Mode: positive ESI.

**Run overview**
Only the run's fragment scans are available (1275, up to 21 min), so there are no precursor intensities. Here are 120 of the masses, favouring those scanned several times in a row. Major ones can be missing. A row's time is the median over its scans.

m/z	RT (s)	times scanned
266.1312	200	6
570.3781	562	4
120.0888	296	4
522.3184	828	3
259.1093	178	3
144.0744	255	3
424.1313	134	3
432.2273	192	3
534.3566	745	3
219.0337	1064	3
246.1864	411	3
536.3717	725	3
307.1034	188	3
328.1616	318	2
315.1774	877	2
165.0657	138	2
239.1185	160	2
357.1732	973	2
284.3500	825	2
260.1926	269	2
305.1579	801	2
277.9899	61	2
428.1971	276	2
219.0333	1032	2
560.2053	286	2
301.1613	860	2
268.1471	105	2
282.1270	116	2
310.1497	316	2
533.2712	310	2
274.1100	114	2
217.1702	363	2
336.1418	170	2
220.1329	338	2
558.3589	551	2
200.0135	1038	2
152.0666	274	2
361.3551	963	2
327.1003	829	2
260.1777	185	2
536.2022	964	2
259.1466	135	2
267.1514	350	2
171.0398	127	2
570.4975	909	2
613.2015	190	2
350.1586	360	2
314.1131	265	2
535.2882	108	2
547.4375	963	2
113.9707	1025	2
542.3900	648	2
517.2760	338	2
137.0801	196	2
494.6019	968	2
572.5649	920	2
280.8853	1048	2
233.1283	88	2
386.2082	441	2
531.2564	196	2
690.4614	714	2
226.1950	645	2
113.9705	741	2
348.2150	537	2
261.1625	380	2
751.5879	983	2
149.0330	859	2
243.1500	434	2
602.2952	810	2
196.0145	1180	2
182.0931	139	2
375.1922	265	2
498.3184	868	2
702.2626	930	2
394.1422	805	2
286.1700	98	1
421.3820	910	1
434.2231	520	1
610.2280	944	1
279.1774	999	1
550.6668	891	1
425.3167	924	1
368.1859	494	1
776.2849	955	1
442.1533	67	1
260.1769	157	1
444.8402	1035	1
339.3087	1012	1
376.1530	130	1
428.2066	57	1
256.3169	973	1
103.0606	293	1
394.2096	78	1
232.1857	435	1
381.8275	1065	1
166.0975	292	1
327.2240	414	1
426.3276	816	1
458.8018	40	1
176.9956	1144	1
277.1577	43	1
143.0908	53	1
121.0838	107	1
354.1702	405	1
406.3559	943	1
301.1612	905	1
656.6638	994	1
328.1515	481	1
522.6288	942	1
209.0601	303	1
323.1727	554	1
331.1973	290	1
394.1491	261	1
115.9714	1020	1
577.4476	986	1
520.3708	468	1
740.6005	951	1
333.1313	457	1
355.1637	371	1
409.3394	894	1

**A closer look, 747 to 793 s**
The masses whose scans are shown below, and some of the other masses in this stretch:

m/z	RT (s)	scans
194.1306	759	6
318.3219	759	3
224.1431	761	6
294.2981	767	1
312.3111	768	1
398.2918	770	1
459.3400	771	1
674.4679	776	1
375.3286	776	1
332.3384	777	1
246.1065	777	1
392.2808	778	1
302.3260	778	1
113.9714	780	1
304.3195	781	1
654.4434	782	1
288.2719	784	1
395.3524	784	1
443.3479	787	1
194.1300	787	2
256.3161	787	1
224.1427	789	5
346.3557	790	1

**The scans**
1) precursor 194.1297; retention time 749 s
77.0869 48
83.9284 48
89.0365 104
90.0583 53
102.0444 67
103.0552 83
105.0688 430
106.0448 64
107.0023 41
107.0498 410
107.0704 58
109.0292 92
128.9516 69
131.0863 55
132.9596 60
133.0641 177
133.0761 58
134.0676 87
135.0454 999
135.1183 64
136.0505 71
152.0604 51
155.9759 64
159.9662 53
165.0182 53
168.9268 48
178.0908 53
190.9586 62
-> Ion formula C10H16N3O+; adduct and structure open. This scan alone may not settle the call.

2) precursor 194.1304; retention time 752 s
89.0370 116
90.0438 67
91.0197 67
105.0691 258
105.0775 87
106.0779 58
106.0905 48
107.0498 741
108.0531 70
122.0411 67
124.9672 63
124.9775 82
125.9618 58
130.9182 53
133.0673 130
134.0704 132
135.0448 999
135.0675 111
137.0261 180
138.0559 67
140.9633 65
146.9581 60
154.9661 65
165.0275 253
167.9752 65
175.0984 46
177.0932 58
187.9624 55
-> Ion formula C10H16N3O+; adduct and structure open. This scan alone may not settle the call.

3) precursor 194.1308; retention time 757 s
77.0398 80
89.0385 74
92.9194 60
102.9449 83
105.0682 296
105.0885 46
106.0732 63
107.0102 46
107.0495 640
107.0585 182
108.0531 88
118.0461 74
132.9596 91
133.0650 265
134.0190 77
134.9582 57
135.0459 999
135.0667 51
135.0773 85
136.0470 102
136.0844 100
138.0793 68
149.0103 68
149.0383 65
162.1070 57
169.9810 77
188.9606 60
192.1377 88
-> Tentative composition C10H16N3O+. The call may need more than this one scan.

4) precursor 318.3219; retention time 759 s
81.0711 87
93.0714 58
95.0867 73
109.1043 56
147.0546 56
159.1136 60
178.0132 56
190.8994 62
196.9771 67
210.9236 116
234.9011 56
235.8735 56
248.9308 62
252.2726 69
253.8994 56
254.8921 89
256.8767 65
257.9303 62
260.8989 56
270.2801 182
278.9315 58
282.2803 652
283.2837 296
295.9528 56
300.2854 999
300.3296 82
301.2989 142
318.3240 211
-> Tentative composition C22H40N+. This scan alone may not settle the call. Much of the strong signal is not assigned to this ion.

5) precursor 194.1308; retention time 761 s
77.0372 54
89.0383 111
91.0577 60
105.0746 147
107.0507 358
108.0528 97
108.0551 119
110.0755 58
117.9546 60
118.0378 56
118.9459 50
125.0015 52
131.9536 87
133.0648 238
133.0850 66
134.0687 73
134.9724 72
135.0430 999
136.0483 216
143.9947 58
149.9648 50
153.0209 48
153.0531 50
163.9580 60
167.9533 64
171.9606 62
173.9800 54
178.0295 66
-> Tentative composition C10H16N3O+. The call may need more than this one scan.

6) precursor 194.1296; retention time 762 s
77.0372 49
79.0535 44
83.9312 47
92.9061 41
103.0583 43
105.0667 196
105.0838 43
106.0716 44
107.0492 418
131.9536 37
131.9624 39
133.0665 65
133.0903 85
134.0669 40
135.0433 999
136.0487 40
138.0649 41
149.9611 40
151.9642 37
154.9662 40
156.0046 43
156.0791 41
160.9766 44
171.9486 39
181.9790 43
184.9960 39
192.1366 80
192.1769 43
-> Tentative formulas, best first: C10H16N3O+ 0.17.

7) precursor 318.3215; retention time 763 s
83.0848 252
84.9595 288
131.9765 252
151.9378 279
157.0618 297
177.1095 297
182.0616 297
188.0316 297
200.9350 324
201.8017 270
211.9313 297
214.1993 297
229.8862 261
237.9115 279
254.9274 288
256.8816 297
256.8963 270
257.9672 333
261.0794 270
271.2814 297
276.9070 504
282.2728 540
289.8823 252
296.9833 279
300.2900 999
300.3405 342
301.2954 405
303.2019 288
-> Tentative composition C22H40N+. This scan alone may not settle the call. Much of the strong signal is not assigned to this ion.

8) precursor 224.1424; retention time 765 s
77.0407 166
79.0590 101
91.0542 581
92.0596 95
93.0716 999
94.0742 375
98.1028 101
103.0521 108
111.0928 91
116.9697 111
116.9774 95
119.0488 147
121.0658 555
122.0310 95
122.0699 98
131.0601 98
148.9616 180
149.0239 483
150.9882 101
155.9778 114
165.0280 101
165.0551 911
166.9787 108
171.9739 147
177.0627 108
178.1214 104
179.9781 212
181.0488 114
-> Fragments with one fitting formula: 111.0928 C6H11N2+, 93.0716 C7H9+.

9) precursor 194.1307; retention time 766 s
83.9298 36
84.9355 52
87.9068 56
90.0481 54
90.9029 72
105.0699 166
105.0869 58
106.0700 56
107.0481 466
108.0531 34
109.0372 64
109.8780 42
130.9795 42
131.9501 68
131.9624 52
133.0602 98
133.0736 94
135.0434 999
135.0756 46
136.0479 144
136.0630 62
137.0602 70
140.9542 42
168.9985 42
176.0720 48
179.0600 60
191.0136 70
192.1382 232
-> Tentative composition C10H16N3O+. The call may need more than this one scan.

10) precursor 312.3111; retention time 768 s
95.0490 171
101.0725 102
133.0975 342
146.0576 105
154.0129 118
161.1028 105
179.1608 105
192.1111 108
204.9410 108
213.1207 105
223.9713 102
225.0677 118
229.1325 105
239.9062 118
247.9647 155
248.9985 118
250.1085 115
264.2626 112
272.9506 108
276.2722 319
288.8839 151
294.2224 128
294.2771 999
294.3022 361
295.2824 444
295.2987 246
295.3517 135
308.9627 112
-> Fragments with one fitting formula: 101.0725 C4H9N2O+.

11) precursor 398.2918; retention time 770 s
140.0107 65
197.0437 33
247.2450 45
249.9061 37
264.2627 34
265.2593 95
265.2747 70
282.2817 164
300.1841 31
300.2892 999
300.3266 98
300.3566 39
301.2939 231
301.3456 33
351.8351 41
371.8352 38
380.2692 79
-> Tentative composition C22H40NO5+. This scan alone may not settle the call. Estimated probability 0.81.
Peak formulas, by exact mass:
m/z 300.2892 C18H38NO2+ (C4H2O3 lost)
m/z 282.2817 C18H36NO+
m/z 247.2450 C18H31+

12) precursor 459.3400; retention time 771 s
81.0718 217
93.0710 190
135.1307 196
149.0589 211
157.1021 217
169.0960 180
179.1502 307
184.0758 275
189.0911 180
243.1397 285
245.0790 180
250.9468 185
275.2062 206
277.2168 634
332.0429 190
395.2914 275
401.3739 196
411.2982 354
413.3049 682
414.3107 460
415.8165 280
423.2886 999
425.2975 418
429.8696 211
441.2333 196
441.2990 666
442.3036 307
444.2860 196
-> Fragments with one fitting formula: 93.0710 C7H9+, 81.0718 C6H9+.

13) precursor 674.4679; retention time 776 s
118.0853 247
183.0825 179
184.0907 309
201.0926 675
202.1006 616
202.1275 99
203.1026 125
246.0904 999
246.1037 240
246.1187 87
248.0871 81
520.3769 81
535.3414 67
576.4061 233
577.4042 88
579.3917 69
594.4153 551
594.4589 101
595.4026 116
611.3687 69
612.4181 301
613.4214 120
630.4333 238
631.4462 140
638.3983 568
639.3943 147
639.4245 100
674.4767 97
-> Mass differences fit H2O + NH3 to 639.4245. Fragments with one fitting formula: 118.0853 C5H12NO2+.

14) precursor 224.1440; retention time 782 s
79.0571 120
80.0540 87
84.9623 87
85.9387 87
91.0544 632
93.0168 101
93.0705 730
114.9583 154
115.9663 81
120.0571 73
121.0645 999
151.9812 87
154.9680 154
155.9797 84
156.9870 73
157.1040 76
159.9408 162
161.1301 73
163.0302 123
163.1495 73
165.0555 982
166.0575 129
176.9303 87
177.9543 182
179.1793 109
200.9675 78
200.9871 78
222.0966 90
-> Fragments with one fitting formula: 163.1495 C12H19+, 93.0705 C7H9+.

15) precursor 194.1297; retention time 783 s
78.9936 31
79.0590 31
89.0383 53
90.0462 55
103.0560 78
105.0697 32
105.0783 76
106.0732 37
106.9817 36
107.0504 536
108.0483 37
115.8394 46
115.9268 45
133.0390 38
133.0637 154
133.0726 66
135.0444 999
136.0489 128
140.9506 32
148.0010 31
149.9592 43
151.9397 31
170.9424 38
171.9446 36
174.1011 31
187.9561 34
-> Tentative formulas, best first: C10H16N3O+ 0.31.

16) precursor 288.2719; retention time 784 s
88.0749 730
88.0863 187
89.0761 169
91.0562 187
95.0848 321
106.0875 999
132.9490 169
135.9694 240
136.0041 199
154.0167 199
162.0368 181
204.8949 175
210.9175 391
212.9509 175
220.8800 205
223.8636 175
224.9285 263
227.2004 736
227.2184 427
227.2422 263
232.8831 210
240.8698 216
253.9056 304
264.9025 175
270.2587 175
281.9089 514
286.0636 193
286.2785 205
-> Mass differences fit H2O to 270.2587. Fragments with one fitting formula: 88.0863 C3H10N3+, 88.0749 C4H10NO+.

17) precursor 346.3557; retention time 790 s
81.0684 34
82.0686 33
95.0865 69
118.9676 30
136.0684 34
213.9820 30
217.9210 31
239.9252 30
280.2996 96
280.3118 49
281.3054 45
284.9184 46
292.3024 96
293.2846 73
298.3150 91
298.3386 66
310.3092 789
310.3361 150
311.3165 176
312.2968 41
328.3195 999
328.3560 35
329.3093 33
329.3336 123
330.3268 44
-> Mass differences fit H2O + NH3 to 311.3165. Fragments with one fitting formula: 95.0865 C7H11+.

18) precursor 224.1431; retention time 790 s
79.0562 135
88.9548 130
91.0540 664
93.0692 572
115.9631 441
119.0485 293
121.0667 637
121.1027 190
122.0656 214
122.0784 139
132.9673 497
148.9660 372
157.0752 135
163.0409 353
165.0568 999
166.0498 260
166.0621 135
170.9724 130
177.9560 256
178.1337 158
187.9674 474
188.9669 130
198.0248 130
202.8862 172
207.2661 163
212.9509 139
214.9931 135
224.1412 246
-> Fragments with one fitting formula: 121.1027 C9H13+.

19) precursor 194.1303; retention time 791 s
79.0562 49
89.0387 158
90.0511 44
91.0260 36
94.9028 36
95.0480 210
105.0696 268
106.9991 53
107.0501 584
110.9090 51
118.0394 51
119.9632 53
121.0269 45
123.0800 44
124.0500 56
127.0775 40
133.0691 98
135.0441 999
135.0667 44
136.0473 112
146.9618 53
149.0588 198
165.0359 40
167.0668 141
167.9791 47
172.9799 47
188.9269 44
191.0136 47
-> Tentative composition C10H16N3O+.

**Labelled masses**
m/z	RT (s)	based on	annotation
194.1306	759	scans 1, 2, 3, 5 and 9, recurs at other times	probably C10H16N3O+ (perhaps background, or a peak's tail)
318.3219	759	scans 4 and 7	tentatively C22H40N+ (the spectrum may be mixed)
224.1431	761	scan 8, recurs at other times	unlabelled (perhaps background, or a peak's tail)
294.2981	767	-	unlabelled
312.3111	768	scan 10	unlabelled
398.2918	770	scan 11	tentatively C22H40NO5+
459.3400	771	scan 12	unlabelled
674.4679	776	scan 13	unlabelled
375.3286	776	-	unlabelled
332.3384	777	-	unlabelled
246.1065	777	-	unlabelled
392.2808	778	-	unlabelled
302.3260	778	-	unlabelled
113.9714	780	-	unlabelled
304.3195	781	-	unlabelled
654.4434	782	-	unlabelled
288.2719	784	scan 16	unlabelled
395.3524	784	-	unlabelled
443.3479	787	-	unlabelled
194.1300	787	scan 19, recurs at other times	tentatively C10H16N3O+ (perhaps background, or a peak's tail)
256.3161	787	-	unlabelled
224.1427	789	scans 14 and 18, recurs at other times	unlabelled (perhaps background, or a peak's tail)
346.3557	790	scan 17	unlabelled